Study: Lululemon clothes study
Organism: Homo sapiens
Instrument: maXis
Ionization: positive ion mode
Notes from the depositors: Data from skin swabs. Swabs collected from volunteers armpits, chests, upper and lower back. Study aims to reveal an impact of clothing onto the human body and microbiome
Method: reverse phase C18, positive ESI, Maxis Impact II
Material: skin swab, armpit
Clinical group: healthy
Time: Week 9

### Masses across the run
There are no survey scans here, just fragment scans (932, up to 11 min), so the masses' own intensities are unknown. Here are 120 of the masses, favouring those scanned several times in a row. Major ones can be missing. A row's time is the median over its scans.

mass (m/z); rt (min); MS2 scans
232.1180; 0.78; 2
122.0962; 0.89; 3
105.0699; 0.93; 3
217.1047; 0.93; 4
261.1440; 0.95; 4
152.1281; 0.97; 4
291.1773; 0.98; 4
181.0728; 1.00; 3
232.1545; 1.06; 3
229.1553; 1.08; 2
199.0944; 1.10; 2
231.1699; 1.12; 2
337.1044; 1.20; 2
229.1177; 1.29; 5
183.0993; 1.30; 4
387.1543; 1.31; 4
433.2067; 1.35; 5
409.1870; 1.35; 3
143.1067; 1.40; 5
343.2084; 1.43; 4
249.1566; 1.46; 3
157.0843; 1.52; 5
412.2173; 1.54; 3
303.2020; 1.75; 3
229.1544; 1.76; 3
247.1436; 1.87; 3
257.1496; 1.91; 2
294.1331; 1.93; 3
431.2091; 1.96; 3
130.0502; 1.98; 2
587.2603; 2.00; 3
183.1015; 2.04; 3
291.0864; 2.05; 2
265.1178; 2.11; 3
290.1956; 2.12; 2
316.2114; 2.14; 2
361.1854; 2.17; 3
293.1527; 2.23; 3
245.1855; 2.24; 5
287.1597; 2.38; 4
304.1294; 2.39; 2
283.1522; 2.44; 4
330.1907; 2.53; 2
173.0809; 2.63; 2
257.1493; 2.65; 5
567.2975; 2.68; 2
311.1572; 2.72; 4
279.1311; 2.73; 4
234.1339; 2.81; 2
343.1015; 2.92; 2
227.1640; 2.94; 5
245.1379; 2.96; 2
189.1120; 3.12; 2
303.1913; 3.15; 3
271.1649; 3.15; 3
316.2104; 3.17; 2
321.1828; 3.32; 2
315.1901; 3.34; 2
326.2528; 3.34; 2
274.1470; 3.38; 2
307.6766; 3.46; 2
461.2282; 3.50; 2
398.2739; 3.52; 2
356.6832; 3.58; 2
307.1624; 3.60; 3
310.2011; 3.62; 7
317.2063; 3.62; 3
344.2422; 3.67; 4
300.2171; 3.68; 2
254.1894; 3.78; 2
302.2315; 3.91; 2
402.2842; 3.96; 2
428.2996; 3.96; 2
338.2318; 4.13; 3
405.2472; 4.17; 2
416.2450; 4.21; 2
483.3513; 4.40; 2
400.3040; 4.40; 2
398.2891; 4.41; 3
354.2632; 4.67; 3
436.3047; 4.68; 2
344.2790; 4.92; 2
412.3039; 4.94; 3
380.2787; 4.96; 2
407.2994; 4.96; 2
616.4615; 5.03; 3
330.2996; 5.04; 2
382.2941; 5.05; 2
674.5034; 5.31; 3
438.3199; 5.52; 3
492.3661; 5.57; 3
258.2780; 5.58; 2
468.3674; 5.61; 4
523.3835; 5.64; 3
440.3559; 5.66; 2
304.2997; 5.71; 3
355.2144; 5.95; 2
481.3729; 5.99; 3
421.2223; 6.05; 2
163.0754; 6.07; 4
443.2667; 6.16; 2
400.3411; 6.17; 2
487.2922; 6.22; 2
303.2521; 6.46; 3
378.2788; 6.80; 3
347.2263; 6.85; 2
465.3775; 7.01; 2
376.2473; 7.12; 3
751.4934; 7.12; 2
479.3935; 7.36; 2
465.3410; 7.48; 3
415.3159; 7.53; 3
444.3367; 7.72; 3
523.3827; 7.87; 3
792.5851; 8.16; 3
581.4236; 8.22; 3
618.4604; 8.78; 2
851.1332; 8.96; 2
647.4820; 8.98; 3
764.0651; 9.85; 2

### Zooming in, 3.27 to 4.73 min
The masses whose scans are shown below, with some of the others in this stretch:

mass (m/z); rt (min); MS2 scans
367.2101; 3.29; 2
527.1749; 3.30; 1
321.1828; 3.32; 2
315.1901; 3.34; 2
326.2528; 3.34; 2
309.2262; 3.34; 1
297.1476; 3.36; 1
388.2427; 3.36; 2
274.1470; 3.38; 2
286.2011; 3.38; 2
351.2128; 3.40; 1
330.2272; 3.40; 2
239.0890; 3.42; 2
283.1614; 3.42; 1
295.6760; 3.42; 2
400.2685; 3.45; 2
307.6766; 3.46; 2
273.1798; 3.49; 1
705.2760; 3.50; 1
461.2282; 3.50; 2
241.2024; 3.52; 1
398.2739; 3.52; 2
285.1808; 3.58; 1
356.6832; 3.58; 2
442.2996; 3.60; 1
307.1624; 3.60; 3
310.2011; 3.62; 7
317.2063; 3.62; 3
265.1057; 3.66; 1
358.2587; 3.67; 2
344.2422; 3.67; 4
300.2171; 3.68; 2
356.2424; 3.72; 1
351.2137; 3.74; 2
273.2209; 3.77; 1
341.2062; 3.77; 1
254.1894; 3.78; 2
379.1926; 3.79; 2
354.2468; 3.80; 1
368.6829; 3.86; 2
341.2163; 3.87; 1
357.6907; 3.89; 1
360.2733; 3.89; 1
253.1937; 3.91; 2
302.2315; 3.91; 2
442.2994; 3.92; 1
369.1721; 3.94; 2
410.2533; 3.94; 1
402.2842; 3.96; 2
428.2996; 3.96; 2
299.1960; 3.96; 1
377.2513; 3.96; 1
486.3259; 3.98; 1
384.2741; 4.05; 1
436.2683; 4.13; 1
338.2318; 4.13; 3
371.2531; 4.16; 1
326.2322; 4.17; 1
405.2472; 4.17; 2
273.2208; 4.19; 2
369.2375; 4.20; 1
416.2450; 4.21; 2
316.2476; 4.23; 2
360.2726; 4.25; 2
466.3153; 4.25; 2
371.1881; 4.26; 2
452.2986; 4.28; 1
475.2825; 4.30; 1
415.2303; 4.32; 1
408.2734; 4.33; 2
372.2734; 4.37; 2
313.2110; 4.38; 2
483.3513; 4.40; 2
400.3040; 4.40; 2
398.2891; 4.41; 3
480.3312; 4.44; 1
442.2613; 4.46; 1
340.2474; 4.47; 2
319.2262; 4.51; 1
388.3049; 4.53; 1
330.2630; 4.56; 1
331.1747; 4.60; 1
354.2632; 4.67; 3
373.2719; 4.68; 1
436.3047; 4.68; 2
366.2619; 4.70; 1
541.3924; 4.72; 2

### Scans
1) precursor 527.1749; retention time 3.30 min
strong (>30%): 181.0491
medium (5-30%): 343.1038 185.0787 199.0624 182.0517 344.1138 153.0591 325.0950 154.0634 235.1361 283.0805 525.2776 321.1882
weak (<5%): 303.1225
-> Likely formula C24H30O13 ([M+H]+, ion C24H31O13+). (p = 0.84).
Fragment ions: 181.0491 = C9H9O4+; 185.0787 = C9H13O4+; 199.0624 = C9H11O5+; 283.0805 = C13H15O7+; 303.1225 = C17H19O5+; 325.0950 = C15H17O8+; 343.1038 = C15H19O9+ loss of C9H12O4
Possible structures for C24H30O13 [M+H]+ (probability): COc1cc(C(=O)OCC2OC(Oc3cc(OC)c(OC)c(OC)c3)C(O)C(O)C2O)cc(OC)c1O (0.29); COc1cc(C(=O)OCC2OC(Oc3cc(OC)c(OC)c(OC)c3)C(O)C(O)C2O)cc(O)c1OC (in silico) (0.03); none of these (0.68)

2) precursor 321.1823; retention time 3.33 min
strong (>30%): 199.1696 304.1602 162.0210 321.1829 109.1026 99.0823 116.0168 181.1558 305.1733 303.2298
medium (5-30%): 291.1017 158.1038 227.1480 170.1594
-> Fragments with one fitting formula: 109.1026 C8H13+, 99.0823 C6H11O+. Formula: undetermined. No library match.

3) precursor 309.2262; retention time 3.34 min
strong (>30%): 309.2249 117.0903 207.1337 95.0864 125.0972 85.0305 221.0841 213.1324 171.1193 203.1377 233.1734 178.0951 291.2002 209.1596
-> Ion formula C15H33O6+; adduct and structure open. A better scan would help confirm this. Much of the strong signal is not assigned to this ion.

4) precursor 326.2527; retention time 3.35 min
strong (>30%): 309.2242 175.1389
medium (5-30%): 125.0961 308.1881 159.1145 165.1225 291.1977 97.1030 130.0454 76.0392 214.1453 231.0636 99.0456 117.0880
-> Precursor loses NH3 to 309.2242. Fragments with one fitting formula: 97.1030 C7H13+, 76.0392 C2H6NO2+. Formula: undetermined. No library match.

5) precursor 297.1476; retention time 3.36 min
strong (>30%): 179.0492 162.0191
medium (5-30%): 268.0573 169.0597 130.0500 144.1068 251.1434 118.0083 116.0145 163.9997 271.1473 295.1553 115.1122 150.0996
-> Best ion formula, uncertain: C19H21O3+. A better scan would help confirm this. Much of the strong signal is not assigned to this ion.

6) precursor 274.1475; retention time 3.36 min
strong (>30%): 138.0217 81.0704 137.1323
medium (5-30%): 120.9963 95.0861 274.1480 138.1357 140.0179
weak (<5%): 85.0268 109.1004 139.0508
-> Likely formula C13H23NO3S ([M+H]+, ion C13H24NO3S+). (p = 0.95). Class: Prenol lipids.
Fragment ions: 81.0704 = C6H9+ loss of C7H15NO3S; 85.0268 = C4H5O2+ loss of C9H19NOS; 95.0861 = C7H11+ loss of C6H13NO3S; 109.1004 = C8H13+ loss of C5H11NO3S; 120.9963 = C3H5O3S+ loss of C10H19N; 137.1323 = C10H17+ loss of C3H7NO3S; 138.0217 = C3H8NO3S+ loss of C10H16; 140.0179 = C6H6NOS+; 274.1480 = C13H24NO3S+ (precursor)
Possible structures for C13H23NO3S [M+H]+ (probability): CC1(C)C2CCC1(C)C(NC(=O)CS(C)(=O)=O)C2 (in silico) (0.14); none of these (0.86)

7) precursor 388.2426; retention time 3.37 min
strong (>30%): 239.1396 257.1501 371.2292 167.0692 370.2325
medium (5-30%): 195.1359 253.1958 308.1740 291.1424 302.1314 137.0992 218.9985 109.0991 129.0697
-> Likely formula C18H33N3O6 ([M+H]+, ion C18H34N3O6+). A better scan would help confirm this. (p = 0.89).
Fragment ions: 129.0697 = C10H9+; 239.1396 = C12H19N2O3+ loss of C6H15NO3; 257.1501 = C12H21N2O4+ loss of C6H13NO2; 302.1314 = C12H20N3O6+ loss of C6H14; 370.2325 = C18H32N3O5+ loss of H2O

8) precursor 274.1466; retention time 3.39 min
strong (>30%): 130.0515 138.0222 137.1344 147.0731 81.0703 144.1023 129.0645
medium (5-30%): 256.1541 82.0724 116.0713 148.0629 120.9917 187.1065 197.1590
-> Likely formula C13H23NO3S ([M+H]+, ion C13H24NO3S+). A better scan would help confirm this. (p = 0.92).
Fragment ions: 81.0703 = C6H9+ loss of C7H15NO3S; 116.0713 = C5H10NO2+ loss of C8H14OS; 130.0515 = C5H8NO3+ loss of C8H16S; 137.1344 = C10H17+ loss of C3H7NO3S; 138.0222 = C3H8NO3S+ loss of C10H16; 144.1023 = C7H14NO2+ loss of C6H10OS
Possible structures for C13H23NO3S [M+H]+ (probability): CC1(C)C2CCC1(C)C(NC(=O)CS(C)(=O)=O)C2 (in silico) (0.13); none of these (0.87)

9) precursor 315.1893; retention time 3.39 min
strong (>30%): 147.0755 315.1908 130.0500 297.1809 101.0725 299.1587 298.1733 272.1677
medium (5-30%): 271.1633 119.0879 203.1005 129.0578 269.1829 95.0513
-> Best ion formula, uncertain: C18H28NaO3+. Another ion of the same compound would help confirm this. Much of the strong signal is not assigned to this ion.

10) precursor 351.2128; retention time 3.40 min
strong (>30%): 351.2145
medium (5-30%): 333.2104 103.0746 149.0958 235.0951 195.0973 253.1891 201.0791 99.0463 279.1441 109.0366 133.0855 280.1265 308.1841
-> Best ion formula, uncertain: C20H31O5+. A better scan would help confirm this.

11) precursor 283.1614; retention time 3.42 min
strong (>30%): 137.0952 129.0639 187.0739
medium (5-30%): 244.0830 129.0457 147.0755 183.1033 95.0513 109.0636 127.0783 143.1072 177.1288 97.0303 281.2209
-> Formula: undetermined. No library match.

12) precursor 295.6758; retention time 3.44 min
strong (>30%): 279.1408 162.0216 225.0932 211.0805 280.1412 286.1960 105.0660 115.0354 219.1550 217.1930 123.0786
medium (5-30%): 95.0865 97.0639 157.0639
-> Fragments with one fitting formula: 95.0865 C7H11+. Formula: undetermined. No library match.

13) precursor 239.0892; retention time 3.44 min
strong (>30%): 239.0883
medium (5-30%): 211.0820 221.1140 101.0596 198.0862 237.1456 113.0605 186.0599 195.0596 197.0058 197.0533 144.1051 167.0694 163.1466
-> Best ion formula, uncertain: C10H16NaO5+. Another ion of the same compound would help confirm this.

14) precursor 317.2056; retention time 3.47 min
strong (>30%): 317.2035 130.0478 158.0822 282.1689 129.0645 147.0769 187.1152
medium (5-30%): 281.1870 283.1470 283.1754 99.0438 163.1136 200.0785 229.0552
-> Best ion formula, uncertain: C15H29N2O5+. A better scan would help confirm this. (p = 0.85).
Fragment ions: 99.0438 = C5H7O2+; 129.0645 = C5H9N2O2+ loss of C10H20O3; 147.0769 = C5H11N2O3+ loss of C10H18O2; 158.0822 = C7H12NO3+ loss of C8H17NO2; 163.1136 = C11H15O+; 281.1870 = C15H25N2O3+ loss of 2 H2O; 282.1689 = C15H24NO4+ loss of H2O + NH3; 317.2035 = C15H29N2O5+ (precursor)

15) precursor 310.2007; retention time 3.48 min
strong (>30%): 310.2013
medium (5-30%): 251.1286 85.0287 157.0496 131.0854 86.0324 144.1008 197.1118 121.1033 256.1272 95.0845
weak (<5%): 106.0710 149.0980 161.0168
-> Fragments are those of a acylcarnitine. Mass fits CAR 10:3, C17H27NO4, as [M+H]+.
Fragment ions: 85.0287 = C4H5O2+; 95.0845 = C7H11+; 131.0854 = C10H11+ loss of C7H17NO4; 144.1008 = C7H14NO2+ loss of C10H14O2; 149.0980 = C10H13O+ loss of C7H15NO3; 157.0496 = C7H9O4+ loss of C10H19N; 251.1286 = C14H19O4+ loss of C3H9N; 310.2013 = C17H28NO4+ (precursor)

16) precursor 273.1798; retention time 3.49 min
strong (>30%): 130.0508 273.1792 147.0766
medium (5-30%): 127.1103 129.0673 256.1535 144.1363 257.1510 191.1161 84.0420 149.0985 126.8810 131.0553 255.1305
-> Likely N-octanoylglutamine, CCCCCCCC(=O)NC(CCC(N)=O)C(=O)O or a close isomer (C13H24N2O4, [M+H]+). (p = 0.75). Class: Carboxylic acids and derivatives.
Fragment ions: 127.1103 = C8H15O+ loss of C5H10N2O3; 129.0673 = C5H9N2O2+ loss of C8H16O2; 130.0508 = C5H8NO3+ loss of C8H17NO; 147.0766 = C5H11N2O3+ loss of C8H14O; 191.1161 = C11H15N2O+; 256.1535 = C13H22NO4+ loss of NH3; 257.1510 = C12H21N2O4+ loss of CH4; 273.1792 = C13H25N2O4+ (precursor)
Possible structures for C13H24N2O4 [M+H]+ (probability): N-octanoylglutamine, CCCCCCCC(=O)NC(CCC(N)=O)C(=O)O (0.41); none of these (0.59)

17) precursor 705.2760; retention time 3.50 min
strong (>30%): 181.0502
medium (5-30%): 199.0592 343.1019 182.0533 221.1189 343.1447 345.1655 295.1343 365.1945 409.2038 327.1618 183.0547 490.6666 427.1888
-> Likely formula C35H44O15 ([M+H]+, ion C35H45O15+). (p = 0.91). Class: Lignan glycosides. A better scan would help confirm this.
Fragment ions: 181.0502 = C9H9O4+; 199.0592 = C9H11O5+; 221.1189 = C13H17O3+; 295.1343 = C19H19O3+; 343.1019 = C15H19O9+; 343.1447 = C27H19+; 345.1655 = C27H21+
Possible structures for C35H44O15 [M+H]+ (probability): COc1cc(CC(CO)C(CO)Cc2ccc(OC3OC(COC(=O)c4cc(OC)c(O)c(OC)c4)C(O)C(O)C3O)c(OC)c2)ccc1O (in silico) (0.14); none of these (0.86)

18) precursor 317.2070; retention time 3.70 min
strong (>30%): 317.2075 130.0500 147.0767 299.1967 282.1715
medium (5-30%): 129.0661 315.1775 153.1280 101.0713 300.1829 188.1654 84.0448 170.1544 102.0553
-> Likely formula C15H28N2O5 ([M+H]+, ion C15H29N2O5+). (p = 0.96). Class: Carboxylic acids and derivatives.
Fragment ions: 84.0448 = C4H6NO+; 101.0713 = C4H9N2O+; 102.0553 = C4H8NO2+; 129.0661 = C5H9N2O2+ loss of C10H20O3; 130.0500 = C5H8NO3+ loss of C10H21NO2; 147.0767 = C5H11N2O3+ loss of C10H18O2; 153.1280 = C10H17O+ loss of C5H12N2O4; 170.1544 = C10H20NO+ loss of C5H9NO4; 188.1654 = C10H22NO2+ loss of C5H7NO3; 282.1715 = C15H24NO4+ loss of H2O + NH3; 299.1967 = C15H27N2O4+ loss of H2O; 300.1829 = C15H26NO5+ loss of NH3; 317.2075 = C15H29N2O5+ (precursor)
Possible structures for C15H28N2O5 [M+H]+ (probability): 3-hydroxydecanoyl glutamine, CCCCCCCC(O)CC(=O)NC(CCC(N)=O)C(=O)O (in silico) (0.09); NC(=O)CCC(NC(=O)CCCCCCCCCO)C(=O)O (in silico) (0.04); none of these (0.87)

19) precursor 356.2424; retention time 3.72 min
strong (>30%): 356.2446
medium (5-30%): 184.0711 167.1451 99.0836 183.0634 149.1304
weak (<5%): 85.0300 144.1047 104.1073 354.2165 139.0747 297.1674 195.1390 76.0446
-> Precursor loses C3H9N to 297.1674. Fragments with one fitting formula: 104.1073 C5H14NO+, 85.0300 C4H5O2+. Commonly read as 104.1073 (choline), though other structures fit. Formula: undetermined. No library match.

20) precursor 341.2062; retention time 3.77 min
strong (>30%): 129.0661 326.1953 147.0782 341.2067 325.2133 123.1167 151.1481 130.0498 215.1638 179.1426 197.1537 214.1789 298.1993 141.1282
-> Precursor loses HNCO to 298.1993. Candidate ion formulas, none certain: C17H29N2O5+, score 0.19. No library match.

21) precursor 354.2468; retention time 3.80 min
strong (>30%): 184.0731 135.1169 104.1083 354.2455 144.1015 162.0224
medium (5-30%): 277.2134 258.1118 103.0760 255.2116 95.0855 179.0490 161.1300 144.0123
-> Fragments with one fitting formula: 104.1083 C5H14NO+. Commonly read as 104.1083 (choline), though other structures fit. Formula: undetermined. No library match.

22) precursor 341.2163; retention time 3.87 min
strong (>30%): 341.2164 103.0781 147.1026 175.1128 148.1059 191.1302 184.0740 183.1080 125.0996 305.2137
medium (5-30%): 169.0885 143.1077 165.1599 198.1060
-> Formula: undetermined. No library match.

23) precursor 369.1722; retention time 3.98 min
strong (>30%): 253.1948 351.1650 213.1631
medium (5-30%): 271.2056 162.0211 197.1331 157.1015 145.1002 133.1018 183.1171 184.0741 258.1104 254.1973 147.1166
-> [M+H]+ of C19H28O5S. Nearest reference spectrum dehydroepiandrosterone sulfate, CC12CCC3C(CC=C4CC(OS(=O)(=O)O)CCC43C)C1CCC2=O; the fit is partial, so an isomer is as likely. (Lipids and lipid-like molecules / Steroids and steroid derivatives).
Fragment ions: 133.1018 = C10H13+; 145.1002 = C11H13+; 147.1166 = C11H15+; 157.1015 = C12H13+; 183.1171 = C14H15+; 197.1331 = C15H17+; 213.1631 = C16H21+ loss of C3H8O5S; 271.2056 = C19H27O+ loss of H2O4S; 351.1650 = C19H27O4S+ loss of H2O

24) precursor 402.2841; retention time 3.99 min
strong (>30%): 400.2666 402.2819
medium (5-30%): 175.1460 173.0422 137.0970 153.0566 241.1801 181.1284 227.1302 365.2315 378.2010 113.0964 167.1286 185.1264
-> Best ion formula, uncertain: C21H40NO6+. Another ion of the same compound would help confirm this.

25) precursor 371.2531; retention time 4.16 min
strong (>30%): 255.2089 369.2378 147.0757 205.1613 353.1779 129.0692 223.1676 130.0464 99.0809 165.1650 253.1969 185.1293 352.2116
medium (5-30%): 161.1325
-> Fragments with one fitting formula: 165.1650 C12H21+. Formula: undetermined. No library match.

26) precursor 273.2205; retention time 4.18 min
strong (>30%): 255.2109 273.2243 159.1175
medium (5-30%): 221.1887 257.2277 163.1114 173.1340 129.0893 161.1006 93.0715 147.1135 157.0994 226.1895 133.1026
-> Ion formula C19H29O+; adduct and structure open. (p = 0.99).
Fragment ions: 93.0715 = C7H9+ loss of C12H20O; 133.1026 = C10H13+ loss of C9H16O; 157.0994 = C12H13+ loss of C7H16O; 159.1175 = C12H15+ loss of C7H14O; 163.1114 = C11H15O+ loss of C8H14; 173.1340 = C13H17+ loss of C6H12O; 221.1887 = C15H25O+ loss of C4H4; 255.2109 = C19H27+ loss of H2O; 273.2243 = C19H29O+ (precursor)

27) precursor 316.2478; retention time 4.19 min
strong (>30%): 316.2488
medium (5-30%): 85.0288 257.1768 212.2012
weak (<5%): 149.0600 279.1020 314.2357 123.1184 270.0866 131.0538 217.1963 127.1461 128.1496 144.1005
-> Fragments are those of a acylcarnitine. Mass fits CAR 10:0, C17H33NO4, as [M+H]+.
Fragment ions: 85.0288 = C4H5O2+; 123.1184 = C9H15+ loss of C8H19NO4; 144.1005 = C7H14NO2+ loss of C10H20O2; 149.0600 = C9H9O2+; 212.2012 = C13H26NO+ loss of C4H8O3; 217.1963 = C16H25+; 257.1768 = C14H25O4+ loss of C3H9N; 316.2488 = C17H34NO4+ (precursor)

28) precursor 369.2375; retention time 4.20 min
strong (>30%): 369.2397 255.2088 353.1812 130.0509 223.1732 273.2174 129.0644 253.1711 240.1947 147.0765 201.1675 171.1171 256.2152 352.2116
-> Best ion formula, uncertain: C19H33N2O5+. (p = 0.82).
Fragment ions: 129.0644 = C5H9N2O2+; 130.0509 = C5H8NO3+; 147.0765 = C5H11N2O3+; 171.1171 = C13H15+; 240.1947 = C14H26NO2+ loss of C5H7NO3; 253.1711 = C17H21N2+; 255.2088 = C14H27N2O2+ loss of C5H6O3; 273.2174 = C14H29N2O3+ loss of C5H4O2; 352.2116 = C19H30NO5+ loss of NH3; 369.2397 = C19H33N2O5+ (precursor)

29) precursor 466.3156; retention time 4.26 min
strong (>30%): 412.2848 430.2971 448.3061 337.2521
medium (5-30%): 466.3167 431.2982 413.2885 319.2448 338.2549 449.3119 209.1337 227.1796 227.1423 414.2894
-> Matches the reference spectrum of glycocholic acid. Formula C26H43NO6, ion [M+H]+, structure CC(CCC(=O)NCC(=O)O)C1CCC2C3C(O)CC4CC(O)CCC4(C)C3CC(O)C12C. Stereochemistry is not determined. (Steroids and steroid derivatives).
Fragment ions: 209.1337 = C16H17+; 227.1423 = C16H19O+; 227.1796 = C17H23+; 337.2521 = C24H33O+; 412.2848 = C26H38NO3+ loss of 3 H2O; 430.2971 = C26H40NO4+ loss of 2 H2O; 448.3061 = C26H42NO5+ loss of H2O; 466.3167 = C26H44NO6+ (precursor)

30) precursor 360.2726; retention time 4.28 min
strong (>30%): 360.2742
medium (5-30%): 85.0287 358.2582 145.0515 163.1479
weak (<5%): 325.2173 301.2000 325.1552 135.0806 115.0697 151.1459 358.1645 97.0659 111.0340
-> Level 3: CAR 12:0;O | C19H37NO5 | [M+H]+.
Fragment ions: 85.0287 = C4H5O2+; 97.0659 = C6H9O+; 135.0806 = C9H11O+; 163.1479 = C12H19+; 301.2000 = C16H29O5+ loss of C3H9N; 360.2742 = C19H38NO5+ (precursor)

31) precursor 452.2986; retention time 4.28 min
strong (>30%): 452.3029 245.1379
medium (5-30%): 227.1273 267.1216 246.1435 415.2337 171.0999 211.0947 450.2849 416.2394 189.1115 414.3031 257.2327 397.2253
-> Formula: undetermined. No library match.

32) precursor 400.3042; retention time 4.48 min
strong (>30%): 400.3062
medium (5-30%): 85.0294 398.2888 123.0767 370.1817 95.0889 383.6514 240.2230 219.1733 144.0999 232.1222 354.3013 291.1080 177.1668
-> Fragments are those of a acylcarnitine. Mass fits CAR 15:1;O, C22H41NO5, as [M+H]+. Only the carbons, unsaturation and extra oxygens of the chain are known.
Fragment ions: 85.0294 = C4H5O2+; 219.1733 = C15H23O+; 354.3013 = C21H40NO3+ loss of CH2O2; 400.3062 = C22H42NO5+ (precursor)

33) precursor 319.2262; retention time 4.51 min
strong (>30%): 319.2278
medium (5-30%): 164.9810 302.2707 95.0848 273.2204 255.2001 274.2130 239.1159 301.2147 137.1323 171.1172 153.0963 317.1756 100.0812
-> Ion formula C20H31O3+; adduct and structure open. Much of the strong signal is not assigned to this ion.

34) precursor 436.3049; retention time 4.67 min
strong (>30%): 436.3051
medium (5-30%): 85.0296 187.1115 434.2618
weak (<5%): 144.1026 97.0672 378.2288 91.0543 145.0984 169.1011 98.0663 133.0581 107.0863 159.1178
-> CAR 18:4;O, C25H41NO5, [M+H]+; acylcarnitine by its class-specific fragments. The places of the oxygens and of any double bond are not determined.
Fragment ions: 85.0296 = C4H5O2+; 91.0543 = C7H7+; 107.0863 = C8H11+; 144.1026 = C7H14NO2+; 159.1178 = C12H15+; 169.1011 = C13H13+; 187.1115 = C13H15O+; 378.2288 = C21H32NO5+ loss of C4H10; 436.3051 = C25H42NO5+ (precursor)

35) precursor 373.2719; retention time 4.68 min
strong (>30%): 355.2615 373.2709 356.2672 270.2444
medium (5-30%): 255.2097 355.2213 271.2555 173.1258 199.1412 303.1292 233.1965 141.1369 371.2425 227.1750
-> Best ion formula, uncertain: C24H37O3+. A better scan would help confirm this. Much of the strong signal is not assigned to this ion.

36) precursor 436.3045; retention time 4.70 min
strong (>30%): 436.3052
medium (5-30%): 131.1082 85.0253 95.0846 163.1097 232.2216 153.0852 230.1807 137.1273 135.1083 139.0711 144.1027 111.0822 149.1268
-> Best ion formula, uncertain: C25H42NO5+.

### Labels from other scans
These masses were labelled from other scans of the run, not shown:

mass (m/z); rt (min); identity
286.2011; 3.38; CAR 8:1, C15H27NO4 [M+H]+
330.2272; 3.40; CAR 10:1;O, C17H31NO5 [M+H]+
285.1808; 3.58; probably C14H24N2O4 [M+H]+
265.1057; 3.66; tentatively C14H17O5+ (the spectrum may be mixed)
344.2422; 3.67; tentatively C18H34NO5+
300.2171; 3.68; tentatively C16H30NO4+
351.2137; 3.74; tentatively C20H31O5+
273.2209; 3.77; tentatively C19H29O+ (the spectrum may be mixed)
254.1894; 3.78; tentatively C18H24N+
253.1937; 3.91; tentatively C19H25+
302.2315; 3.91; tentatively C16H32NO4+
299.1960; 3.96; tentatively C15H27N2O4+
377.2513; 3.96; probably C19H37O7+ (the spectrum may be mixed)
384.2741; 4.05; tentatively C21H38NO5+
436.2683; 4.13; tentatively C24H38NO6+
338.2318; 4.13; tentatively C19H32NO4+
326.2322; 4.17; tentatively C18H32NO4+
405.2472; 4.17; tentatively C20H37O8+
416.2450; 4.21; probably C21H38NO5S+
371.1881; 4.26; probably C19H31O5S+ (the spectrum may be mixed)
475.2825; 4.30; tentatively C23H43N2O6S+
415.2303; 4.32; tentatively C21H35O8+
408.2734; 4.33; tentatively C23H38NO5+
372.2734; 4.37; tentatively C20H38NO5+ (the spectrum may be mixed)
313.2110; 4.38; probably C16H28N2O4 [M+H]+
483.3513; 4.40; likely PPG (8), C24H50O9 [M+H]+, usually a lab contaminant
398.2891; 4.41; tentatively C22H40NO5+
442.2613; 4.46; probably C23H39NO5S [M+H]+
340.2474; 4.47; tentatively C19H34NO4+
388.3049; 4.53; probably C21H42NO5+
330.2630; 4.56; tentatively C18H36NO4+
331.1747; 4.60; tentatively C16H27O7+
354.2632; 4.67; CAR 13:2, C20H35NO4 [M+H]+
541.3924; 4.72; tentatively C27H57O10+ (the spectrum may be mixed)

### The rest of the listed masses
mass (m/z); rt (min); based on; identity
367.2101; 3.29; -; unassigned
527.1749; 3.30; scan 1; probably C24H30O13 [M+H]+
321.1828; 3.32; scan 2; unassigned
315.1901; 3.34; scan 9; tentatively C18H28NaO3+ (the spectrum may be mixed)
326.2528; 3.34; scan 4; unassigned
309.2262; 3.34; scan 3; probably C15H33O6+ (the spectrum may be mixed)
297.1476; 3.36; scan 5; tentatively C19H21O3+ (the spectrum may be mixed)
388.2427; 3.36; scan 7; probably C18H33N3O6 [M+H]+
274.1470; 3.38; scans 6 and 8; probably C13H23NO3S [M+H]+
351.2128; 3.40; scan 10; tentatively C20H31O5+
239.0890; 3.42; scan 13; tentatively C10H16NaO5+
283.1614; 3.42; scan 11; unassigned
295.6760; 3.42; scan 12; unassigned
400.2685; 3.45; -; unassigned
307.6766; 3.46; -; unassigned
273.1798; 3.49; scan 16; likely N-octanoylglutamine or an isomer, C13H24N2O4 [M+H]+
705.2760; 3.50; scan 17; probably C35H44O15 [M+H]+
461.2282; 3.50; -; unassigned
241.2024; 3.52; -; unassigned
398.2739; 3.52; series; likely a PEG-type polymer or detergent, one of a series with steps of C2H4O
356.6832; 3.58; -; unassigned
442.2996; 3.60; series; likely a PEG-type polymer or detergent, one of a series with steps of C2H4O
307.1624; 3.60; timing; probably [M+Na]+ of the molecule that gives 285.1808 (C14H24N2O4)
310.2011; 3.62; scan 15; CAR 10:3, C17H27NO4 [M+H]+
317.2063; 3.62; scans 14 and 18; probably C15H28N2O5 [M+H]+
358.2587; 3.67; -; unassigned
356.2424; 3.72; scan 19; unassigned
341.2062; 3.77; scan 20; unassigned
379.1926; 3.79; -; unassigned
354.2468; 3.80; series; likely a PEG-type polymer or detergent, one of a series with steps of C2H4O
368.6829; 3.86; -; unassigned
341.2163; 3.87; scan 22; unassigned
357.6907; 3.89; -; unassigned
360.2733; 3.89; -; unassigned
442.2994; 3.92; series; likely a PEG-type polymer or detergent, one of a series with steps of C2H4O
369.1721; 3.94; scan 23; tentatively dehydroepiandrosterone sulfate or an isomer, C19H28O5S [M+H]+
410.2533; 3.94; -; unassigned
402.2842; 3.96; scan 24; tentatively C21H40NO6+
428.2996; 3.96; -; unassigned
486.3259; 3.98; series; likely a PEG-type polymer or detergent, one of a series with steps of C2H4O
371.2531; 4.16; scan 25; unassigned
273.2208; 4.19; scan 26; C19H29O+
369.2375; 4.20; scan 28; tentatively C19H33N2O5+
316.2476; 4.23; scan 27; CAR 10:0, C17H33NO4 [M+H]+
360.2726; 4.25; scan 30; CAR 12:0;O, C19H37NO5 [M+H]+
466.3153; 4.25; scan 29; putatively glycocholic acid, C26H43NO6 [M+H]+
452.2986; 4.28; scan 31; unassigned
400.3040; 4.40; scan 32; CAR 15:1;O, C22H41NO5 [M+H]+
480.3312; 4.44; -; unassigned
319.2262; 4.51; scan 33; probably C20H31O3+ (the spectrum may be mixed)
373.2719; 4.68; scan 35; tentatively C24H37O3+ (the spectrum may be mixed)
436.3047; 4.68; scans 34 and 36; CAR 18:4;O, C25H41NO5 [M+H]+
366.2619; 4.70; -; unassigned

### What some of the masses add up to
- At 3.58 min, 2 masses probably come from one molecule, C14H24N2O4: 285.1808 [M+H]+ and 307.1624 [M+Na]+.